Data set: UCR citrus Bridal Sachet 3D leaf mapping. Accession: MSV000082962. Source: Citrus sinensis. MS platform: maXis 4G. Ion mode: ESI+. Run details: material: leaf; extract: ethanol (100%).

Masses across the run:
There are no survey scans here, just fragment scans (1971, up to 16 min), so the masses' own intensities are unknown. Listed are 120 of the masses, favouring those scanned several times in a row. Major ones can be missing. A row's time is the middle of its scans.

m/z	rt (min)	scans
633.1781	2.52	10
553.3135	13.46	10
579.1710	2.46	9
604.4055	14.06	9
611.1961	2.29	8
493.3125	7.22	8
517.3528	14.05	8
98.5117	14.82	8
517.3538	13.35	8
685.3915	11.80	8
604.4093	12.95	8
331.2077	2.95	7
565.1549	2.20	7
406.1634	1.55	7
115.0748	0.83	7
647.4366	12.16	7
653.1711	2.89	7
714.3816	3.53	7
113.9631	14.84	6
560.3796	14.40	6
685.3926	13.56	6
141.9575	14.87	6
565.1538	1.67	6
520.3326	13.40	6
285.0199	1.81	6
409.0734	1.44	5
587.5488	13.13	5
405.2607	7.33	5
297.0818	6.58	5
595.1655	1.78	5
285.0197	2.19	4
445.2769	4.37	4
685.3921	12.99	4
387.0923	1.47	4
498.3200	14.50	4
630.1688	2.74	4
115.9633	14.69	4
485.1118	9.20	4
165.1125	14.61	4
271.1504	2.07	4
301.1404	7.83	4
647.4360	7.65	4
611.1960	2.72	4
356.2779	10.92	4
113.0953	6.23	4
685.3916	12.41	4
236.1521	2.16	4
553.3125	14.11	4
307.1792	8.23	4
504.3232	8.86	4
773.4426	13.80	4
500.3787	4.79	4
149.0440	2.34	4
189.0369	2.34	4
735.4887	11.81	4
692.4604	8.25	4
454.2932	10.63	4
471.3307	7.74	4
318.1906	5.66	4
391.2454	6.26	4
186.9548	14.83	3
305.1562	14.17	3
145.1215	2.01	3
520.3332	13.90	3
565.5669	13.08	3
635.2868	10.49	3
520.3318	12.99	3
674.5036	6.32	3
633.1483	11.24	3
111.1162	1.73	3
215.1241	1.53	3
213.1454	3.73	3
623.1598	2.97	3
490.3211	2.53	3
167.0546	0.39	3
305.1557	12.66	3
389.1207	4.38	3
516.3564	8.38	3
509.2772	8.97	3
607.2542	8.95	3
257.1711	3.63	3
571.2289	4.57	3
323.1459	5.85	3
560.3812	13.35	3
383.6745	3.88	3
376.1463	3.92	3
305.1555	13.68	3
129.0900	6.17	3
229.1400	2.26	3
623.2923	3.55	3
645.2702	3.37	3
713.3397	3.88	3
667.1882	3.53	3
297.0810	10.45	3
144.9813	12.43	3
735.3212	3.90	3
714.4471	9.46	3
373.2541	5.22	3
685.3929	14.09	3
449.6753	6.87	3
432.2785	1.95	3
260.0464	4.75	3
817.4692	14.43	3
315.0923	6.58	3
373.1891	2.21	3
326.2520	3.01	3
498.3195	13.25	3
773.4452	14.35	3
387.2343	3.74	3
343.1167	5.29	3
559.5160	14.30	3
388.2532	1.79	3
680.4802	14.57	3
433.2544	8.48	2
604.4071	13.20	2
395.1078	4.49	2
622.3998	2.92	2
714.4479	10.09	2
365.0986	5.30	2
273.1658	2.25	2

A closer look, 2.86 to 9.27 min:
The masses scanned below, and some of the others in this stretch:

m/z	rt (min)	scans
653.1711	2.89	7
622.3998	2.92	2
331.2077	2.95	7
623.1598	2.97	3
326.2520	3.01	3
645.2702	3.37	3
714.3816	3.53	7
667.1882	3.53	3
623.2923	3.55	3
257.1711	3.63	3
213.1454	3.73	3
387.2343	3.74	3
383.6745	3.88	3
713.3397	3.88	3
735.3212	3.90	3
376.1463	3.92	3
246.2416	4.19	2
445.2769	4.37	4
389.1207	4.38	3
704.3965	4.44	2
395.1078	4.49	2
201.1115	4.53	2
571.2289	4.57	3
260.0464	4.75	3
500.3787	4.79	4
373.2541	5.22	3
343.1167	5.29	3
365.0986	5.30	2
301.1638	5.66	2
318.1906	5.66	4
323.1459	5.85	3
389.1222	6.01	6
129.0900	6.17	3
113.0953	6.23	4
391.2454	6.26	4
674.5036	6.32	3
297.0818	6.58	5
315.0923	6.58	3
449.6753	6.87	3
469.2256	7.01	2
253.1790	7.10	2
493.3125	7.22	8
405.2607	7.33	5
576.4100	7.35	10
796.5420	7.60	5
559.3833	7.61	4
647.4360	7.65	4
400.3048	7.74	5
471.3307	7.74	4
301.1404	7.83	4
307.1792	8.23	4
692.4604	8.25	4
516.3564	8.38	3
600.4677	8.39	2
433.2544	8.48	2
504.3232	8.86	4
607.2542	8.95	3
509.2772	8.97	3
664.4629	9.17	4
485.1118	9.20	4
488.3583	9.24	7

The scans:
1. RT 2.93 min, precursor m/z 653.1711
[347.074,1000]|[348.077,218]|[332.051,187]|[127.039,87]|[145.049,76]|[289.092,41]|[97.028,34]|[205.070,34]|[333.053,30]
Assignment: Composition C29H33O17+; not identified further. Estimated probability 1.00.
Annotated peaks:
  127.039: C6H7O3+
  145.049: C6H9O4+
  289.092: C12H17O8+
  347.074: C17H15O8+

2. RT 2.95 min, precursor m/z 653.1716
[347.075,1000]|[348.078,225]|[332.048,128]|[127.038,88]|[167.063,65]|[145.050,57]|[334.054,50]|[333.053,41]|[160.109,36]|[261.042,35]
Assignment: Likely formula C29H32O17 ([M+H]+, ion C29H33O17+). Estimated probability 0.94.
Annotated peaks:
  127.038: C6H7O3+
  145.050: C6H9O4+
  347.075: C17H15O8+
Candidates for C29H32O17 [M+H]+, with the chance of each:
  COc1cc(-c2oc3c(OC)c(O)cc(O)c3c(=O)c2OC2OC(COC(=O)CC(C)(O)CC(=O)O)C(O)C(O)C2O)ccc1O (0.29)
  COc1cc(-c2oc3cc(O)c(OC)c(O)c3c(=O)c2OC2OC(COC(=O)CC(C)(O)CC(=O)O)C(O)C(O)C2O)ccc1O (in silico) (0.07)
  other (0.64)

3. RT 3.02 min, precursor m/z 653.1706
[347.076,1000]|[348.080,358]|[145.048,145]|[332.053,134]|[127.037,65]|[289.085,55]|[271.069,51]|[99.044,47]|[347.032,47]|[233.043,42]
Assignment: Composition C29H33O17+; not identified further. Estimated probability 1.00.
Annotated peaks:
  99.044: C5H7O2+
  127.037: C6H7O3+
  145.048: C6H9O4+
  233.043: C12H9O5+
  289.085: C19H13O3+
  347.076: C17H15O8+

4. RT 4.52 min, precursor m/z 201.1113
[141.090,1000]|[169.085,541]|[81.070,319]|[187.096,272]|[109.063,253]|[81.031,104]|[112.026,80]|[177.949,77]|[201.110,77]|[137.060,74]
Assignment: Likely formula C10H16O4 ([M+H]+, ion C10H17O4+). Estimated probability 0.96.
Annotated peaks:
  81.070: C6H9+
  109.063: C7H9O+
  137.060: C8H9O2+
  141.090: C8H13O2+
  169.085: C9H13O3+
  187.096: C9H15O4+
  201.110: C10H17O4+ (precursor)
Candidates for C10H16O4 [M+H]+, with the chance of each:
  dimethyl cyclohexanedicarboxylate, COC(=O)C1CCC(C(=O)OC)CC1 (0.21)
  dimethyl cyclohexane-1,1-dicarboxylate, COC(=O)C1(C(=O)OC)CCCCC1 (0.08)
  dimethyl (1R,2R)-cyclohexane-1,2-dicarboxylate, COC(=O)C1CCCCC1C(=O)OC (0.04)
  dimethyl 3-methylcyclopentane-1,1-dicarboxylate, COC(=O)C1(C(=O)OC)CCC(C)C1 (0.04)
  other (0.63)

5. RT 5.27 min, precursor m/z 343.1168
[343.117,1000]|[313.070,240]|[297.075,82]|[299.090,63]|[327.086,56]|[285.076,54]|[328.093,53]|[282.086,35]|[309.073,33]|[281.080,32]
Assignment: Scutellarein tetramethyl ether, C19H18O6, [M+H]+, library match (level 2). SMILES COc1ccc(-c2cc(=O)c3c(OC)c(OC)c(OC)cc3o2)cc1 Stereochemistry is not determined. Compound class: Phenylpropanoids and polyketides / Flavonoids.
Annotated peaks:
  281.080: C17H13O4+
  285.076: C16H13O5+
  297.075: C17H13O5+
  299.090: C17H15O5+
  309.073: C18H13O5+
  313.070: C17H13O6+
  327.086: C18H15O6+
  343.117: C19H19O6+ (precursor)

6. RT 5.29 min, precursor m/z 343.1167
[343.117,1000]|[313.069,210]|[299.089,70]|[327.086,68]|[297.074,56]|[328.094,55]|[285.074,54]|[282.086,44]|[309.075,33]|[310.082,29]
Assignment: Level 2: Scutellarein tetramethyl ether | C19H18O6 | [M+H]+ | COc1ccc(-c2cc(=O)c3c(OC)c(OC)c(OC)cc3o2)cc1 Isomers are not excluded. Class: Phenylpropanoids and polyketides > Flavonoids.
Annotated peaks:
  285.074: C16H13O5+
  297.074: C17H13O5+
  299.089: C17H15O5+
  309.075: C18H13O5+
  313.069: C17H13O6+
  327.086: C18H15O6+
  343.117: C19H19O6+ (precursor)

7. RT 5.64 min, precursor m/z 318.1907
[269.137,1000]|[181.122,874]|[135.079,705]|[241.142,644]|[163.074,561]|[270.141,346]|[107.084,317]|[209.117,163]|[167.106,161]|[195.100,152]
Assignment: Likely formula C15H24O6 ([M+NH4]+, ion C15H28NO6+). Estimated probability 0.93.
Annotated peaks:
  107.084: C8H11+
  135.079: C9H11O+
  163.074: C10H11O2+
  167.106: C10H15O2+
  181.122: C11H17O2+
  209.117: C12H17O3+
  241.142: C13H21O4+
  269.137: C14H21O5+

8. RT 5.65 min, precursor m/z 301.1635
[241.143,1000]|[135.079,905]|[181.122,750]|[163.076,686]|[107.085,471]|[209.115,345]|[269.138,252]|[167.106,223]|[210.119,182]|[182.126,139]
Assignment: Elutes with scan 7, and together they fit one molecule, C15H24O6, as [M+NH4]+ there and [M+H]+ here. The ion is then C15H25O6+.
Annotated peaks:
  107.085: C8H11+
  135.079: C9H11O+
  163.076: C10H11O2+
  167.106: C10H15O2+
  181.122: C11H17O2+
  209.115: C12H17O3+
  241.143: C13H21O4+
  269.138: C14H21O5+

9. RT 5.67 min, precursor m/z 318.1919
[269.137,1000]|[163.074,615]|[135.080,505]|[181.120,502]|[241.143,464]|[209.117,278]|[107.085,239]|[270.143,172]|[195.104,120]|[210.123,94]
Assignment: Likely formula C15H24O6 ([M+NH4]+, ion C15H28NO6+). Estimated probability 0.95.
Annotated peaks:
  107.085: C8H11+
  135.080: C9H11O+
  163.074: C10H11O2+
  181.120: C11H17O2+
  209.117: C12H17O3+
  241.143: C13H21O4+
  269.137: C14H21O5+

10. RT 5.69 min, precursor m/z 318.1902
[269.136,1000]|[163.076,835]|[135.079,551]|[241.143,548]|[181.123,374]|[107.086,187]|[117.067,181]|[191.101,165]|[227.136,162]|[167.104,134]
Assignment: Likely formula C15H24O6 ([M+NH4]+, ion C15H28NO6+). Estimated probability 0.91.
Annotated peaks:
  107.086: C8H11+
  135.079: C9H11O+
  163.076: C10H11O2+
  181.123: C11H17O2+
  241.143: C13H21O4+
  269.136: C14H21O5+

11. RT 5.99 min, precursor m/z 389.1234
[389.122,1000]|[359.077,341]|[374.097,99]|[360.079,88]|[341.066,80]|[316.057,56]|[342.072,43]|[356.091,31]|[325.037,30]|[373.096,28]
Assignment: [M+H]+ of C20H20O8: 5-Demethylnobiletin, COc1ccc(-c2cc(=O)c3c(O)c(OC)c(OC)c(OC)c3o2)cc1OC, or an isomer much like it. Estimated probability 0.94. Likely class: Flavonoids.
Annotated peaks:
  341.066: C18H13O7+
  359.077: C18H15O8+
  389.122: C20H21O8+ (precursor)
Candidates for C20H20O8 [M+H]+, with the chance of each:
  5-Demethylnobiletin, COc1ccc(-c2cc(=O)c3c(O)c(OC)c(OC)c(OC)c3o2)cc1OC (0.41)
  UNII-8YB4C23QVN, COc1ccc(-c2cc(=O)c3c(OC)c(OC)c(O)c(OC)c3o2)cc1OC (0.07)
  other (0.52)

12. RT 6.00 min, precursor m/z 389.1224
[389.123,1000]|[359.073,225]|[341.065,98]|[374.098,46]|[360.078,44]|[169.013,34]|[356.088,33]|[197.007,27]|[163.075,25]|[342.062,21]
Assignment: [M+H]+ of C20H20O8. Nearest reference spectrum 5-Demethylnobiletin, COc1ccc(-c2cc(=O)c3c(O)c(OC)c(OC)c(OC)c3o2)cc1OC; the fit is partial, so an isomer is as likely.
Annotated peaks:
  163.075: C10H11O2+
  169.013: C7H5O5+
  197.007: C8H5O6+
  341.065: C18H13O7+
  359.073: C18H15O8+
  389.123: C20H21O8+ (precursor)

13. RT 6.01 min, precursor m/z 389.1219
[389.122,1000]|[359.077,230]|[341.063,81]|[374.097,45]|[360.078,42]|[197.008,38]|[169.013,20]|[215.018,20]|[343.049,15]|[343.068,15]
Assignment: [M+H]+ of C20H20O8. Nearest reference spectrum 5-Demethylnobiletin, COc1ccc(-c2cc(=O)c3c(O)c(OC)c(OC)c(OC)c3o2)cc1OC; the fit is partial, so an isomer is as likely. Compound class: Phenylpropanoids and polyketides / Flavonoids.
Annotated peaks:
  169.013: C7H5O5+
  197.008: C8H5O6+
  215.018: C8H7O7+
  341.063: C18H13O7+
  359.077: C18H15O8+
  389.122: C20H21O8+ (precursor)

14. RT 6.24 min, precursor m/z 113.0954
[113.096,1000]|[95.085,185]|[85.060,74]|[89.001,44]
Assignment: Likely formula C7H12O ([M+H]+, ion C7H13O+). Estimated probability 0.90.
Annotated peaks:
  95.085: C7H11+
  113.096: C7H13O+ (precursor)
Candidates for C7H12O [M+H]+, with the chance of each:
  2-methylcyclohexanone, CC1CCCCC1=O (0.34)
  7-methyl-1-oxaspiro[3.3]heptane, CC1CCC12CCO2 (0.06)
  5-Methyl-5-hexen-2-one, C=C(C)CCC(C)=O (0.06)
  2-Hepten-4-one, CC=CC(=O)CCC (0.03)
  other (0.51)

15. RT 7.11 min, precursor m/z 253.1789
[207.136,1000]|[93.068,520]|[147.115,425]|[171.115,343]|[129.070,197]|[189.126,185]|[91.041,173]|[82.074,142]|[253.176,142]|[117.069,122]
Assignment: Composition C15H25O3+; not identified further. Estimated probability 0.91.
Annotated peaks:
  93.068: C7H9+
  117.069: C9H9+
  129.070: C10H9+
  147.115: C11H15+
  171.115: C13H15+
  189.126: C13H17O+
  207.136: C13H19O2+

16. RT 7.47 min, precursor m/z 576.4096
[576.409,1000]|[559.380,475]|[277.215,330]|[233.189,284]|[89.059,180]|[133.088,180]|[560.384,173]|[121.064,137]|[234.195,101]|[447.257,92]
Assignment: Composition C30H58NO9+; not identified further. Estimated probability 0.99.
Annotated peaks:
  89.059: C4H9O2+
  121.064: C8H9O+
  233.189: C16H25O+
  277.215: C18H29O2+
  447.257: C22H39O9+
  559.380: C30H55O9+
  576.409: C30H58NO9+ (precursor)

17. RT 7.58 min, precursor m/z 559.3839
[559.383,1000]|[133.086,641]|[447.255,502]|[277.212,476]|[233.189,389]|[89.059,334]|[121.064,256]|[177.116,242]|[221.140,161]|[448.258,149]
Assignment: Likely formula C30H54O9 ([M+H]+, ion C30H55O9+). Estimated probability 0.93.
Annotated peaks:
  89.059: C4H9O2+
  121.064: C8H9O+
  133.086: C6H13O3+
  221.140: C10H21O5+
  233.189: C16H25O+
  447.255: C22H39O9+
  559.383: C30H55O9+ (precursor)
Candidates for C30H54O9 [M+H]+, with the chance of each:
  Anapoe-X-114, CC(C)(C)CC(C)(C)c1ccc(OCCOCCOCCOCCOCCOCCOCCOCCO)cc1 (0.46)
  other (0.54)

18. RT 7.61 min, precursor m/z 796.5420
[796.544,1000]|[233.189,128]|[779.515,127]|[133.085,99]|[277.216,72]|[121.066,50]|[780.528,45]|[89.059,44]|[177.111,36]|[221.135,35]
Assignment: Composition C40H78NO14+; not identified further. Estimated probability 0.96.
Annotated peaks:
  89.059: C4H9O2+
  121.066: C8H9O+
  133.085: C6H13O3+
  177.111: C8H17O4+
  233.189: C16H25O+
  277.216: C18H29O2+
  779.515: C40H75O14+
  796.544: C40H78NO14+ (precursor)

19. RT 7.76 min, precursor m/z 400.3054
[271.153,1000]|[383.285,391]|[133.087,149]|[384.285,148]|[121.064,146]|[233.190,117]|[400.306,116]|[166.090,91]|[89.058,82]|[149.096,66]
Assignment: Composition C22H42NO5+; not identified further. Estimated probability 0.97.
Annotated peaks:
  121.064: C8H9O+
  149.096: C10H13O+
  271.153: C14H23O5+
  400.306: C22H42NO5+ (precursor)

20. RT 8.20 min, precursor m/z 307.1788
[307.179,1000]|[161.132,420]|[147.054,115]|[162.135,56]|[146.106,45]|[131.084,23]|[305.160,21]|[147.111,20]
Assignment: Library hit: Fenazaquin; C20H22N2O; [M+H]+; c1ccc2c(OCCc3ccc(C(C)(C)C)cc3)ncnc2c1. Compound class: Organoheterocyclic compounds > Diazanaphthalenes.
Annotated peaks:
  131.084: C10H11+
  147.054: C8H7N2O+
  161.132: C12H17+
  307.179: C20H23N2O+ (precursor)

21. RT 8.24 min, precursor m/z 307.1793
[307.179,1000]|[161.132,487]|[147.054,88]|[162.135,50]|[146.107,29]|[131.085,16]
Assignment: [M+H]+ of Fenazaquin (C20H22N2O); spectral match. CC(C)(C)c1ccc(CCOc2ncnc3ccccc23)cc1.
Annotated peaks:
  131.085: C10H11+
  147.054: C8H7N2O+
  161.132: C12H17+
  307.179: C20H23N2O+ (precursor)

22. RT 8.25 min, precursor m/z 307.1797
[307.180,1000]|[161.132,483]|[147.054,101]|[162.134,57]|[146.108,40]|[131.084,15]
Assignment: Level 2: Fenazaquin | C20H22N2O | [M+H]+ | CC(C)(C)c1ccc(CCOc2ncnc3ccccc23)cc1. Compound class: Organoheterocyclic compounds > Diazanaphthalenes.
Annotated peaks:
  131.084: C10H11+
  147.054: C8H7N2O+
  161.132: C12H17+
  307.180: C20H23N2O+ (precursor)

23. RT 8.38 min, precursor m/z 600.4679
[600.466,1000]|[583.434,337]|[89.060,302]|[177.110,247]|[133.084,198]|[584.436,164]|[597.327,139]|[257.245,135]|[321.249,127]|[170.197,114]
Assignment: Composition C30H66NO10+; not identified further. Estimated probability 1.00. Likely class: Organooxygen compounds.
Annotated peaks:
  89.060: C4H9O2+
  133.084: C6H13O3+
  177.110: C8H17O4+
  257.245: C16H33O2+
  583.434: C30H63O10+
  600.466: C30H66NO10+ (precursor)

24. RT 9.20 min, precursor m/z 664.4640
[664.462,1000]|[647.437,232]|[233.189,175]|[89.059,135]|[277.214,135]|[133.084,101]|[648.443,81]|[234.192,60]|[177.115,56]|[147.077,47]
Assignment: Composition C34H66NO11+; not identified further. Estimated probability 0.99.
Annotated peaks:
  89.059: C4H9O2+
  133.084: C6H13O3+
  233.189: C16H25O+
  277.214: C18H29O2+
  647.437: C34H63O11+
  664.462: C34H66NO11+ (precursor)

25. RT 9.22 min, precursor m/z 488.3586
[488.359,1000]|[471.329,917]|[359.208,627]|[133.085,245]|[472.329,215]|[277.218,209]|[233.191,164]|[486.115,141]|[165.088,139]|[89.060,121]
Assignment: Composition C26H50NO7+; not identified further. Estimated probability 0.99. Likely class: Benzene and substituted derivatives.
Annotated peaks:
  233.191: C16H25O+
  359.208: C18H31O7+
  471.329: C26H47O7+
  472.329: C25H46NO7+
  488.359: C26H50NO7+ (precursor)

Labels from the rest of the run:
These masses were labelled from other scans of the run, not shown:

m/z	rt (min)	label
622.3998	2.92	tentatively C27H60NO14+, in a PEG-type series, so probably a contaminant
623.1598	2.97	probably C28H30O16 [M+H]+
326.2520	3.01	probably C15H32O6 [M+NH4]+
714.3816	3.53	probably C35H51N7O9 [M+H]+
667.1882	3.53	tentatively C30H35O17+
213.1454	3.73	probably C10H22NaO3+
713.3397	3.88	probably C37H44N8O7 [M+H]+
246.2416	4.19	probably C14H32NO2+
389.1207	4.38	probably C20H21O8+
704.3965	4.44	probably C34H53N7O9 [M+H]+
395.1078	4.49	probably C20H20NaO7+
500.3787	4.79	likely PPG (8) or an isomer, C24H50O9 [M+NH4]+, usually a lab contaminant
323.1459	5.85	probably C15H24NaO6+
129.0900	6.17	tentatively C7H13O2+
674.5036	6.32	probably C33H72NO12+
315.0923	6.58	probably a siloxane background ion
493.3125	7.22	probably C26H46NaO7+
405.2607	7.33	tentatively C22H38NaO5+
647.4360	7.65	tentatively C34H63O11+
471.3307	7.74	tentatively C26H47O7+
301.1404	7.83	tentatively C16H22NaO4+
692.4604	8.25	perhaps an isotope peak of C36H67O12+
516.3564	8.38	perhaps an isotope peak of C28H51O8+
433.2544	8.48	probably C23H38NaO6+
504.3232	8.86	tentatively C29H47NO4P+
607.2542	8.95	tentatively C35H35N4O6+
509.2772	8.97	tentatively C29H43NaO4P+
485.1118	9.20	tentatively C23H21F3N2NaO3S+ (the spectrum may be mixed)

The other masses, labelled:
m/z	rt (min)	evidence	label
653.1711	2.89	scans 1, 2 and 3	probably C29H32O17 [M+H]+
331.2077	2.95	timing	probably [M+Na]+ of the molecule that gives 326.2520 (C15H32O6)
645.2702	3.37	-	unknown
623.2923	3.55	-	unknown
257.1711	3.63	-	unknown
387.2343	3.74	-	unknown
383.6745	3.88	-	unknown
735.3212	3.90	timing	probably [M+Na]+ of the molecule that gives 713.3397 (C37H44N8O7)
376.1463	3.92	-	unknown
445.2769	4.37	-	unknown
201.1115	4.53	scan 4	probably C10H16O4 [M+H]+
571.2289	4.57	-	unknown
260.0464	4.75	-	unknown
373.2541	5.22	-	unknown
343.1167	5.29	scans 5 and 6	putatively Scutellarein tetramethyl ether, C19H18O6 [M+H]+
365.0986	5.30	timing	probably [M+Na]+ of the molecule that gives 343.1167 (putatively Scutellarein tetramethyl ether)
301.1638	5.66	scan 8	probably C15H24O6 [M+H]+
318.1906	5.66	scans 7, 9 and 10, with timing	probably [M+NH4]+ of the molecule that gives 301.1638 (C15H24O6)
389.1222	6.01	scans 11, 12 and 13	5-Demethylnobiletin or an isomer, C20H20O8 [M+H]+
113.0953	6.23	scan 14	probably C7H12O [M+H]+
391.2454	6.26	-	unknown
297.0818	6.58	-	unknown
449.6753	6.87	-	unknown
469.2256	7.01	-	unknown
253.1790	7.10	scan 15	C15H25O3+
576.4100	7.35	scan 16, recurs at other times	C30H58NO9+ (perhaps background, or a peak's tail)
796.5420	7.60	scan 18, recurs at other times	C40H78NO14+ (perhaps background, or a peak's tail)
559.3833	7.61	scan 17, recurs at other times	probably C30H54O9 [M+H]+ (perhaps background, or a peak's tail)
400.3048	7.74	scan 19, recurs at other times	C22H42NO5+ (perhaps background, or a peak's tail)
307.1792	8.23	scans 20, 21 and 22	putatively Fenazaquin, C20H22N2O [M+H]+
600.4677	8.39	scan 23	C30H66NO10+, in a PEG-type series, so probably a contaminant
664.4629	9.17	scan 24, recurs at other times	C34H66NO11+ (perhaps background, or a peak's tail)
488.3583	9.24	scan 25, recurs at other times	C26H50NO7+ (perhaps background, or a peak's tail)

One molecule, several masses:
- At 3.01 min, 2 masses probably come from one molecule, C15H32O6: 326.2520 [M+NH4]+ and 331.2077 [M+Na]+.
- At 3.88 min, 2 masses probably come from one molecule, C37H44N8O7: 713.3397 [M+H]+ and 735.3212 [M+Na]+.
- At 5.29 min, 2 masses probably come from one molecule, putatively Scutellarein tetramethyl ether (C19H18O6): 343.1167 [M+H]+ and 365.0986 [M+Na]+.
- At 5.66 min, 2 masses probably come from one molecule, C15H24O6: 301.1638 [M+H]+ and 318.1906 [M+NH4]+.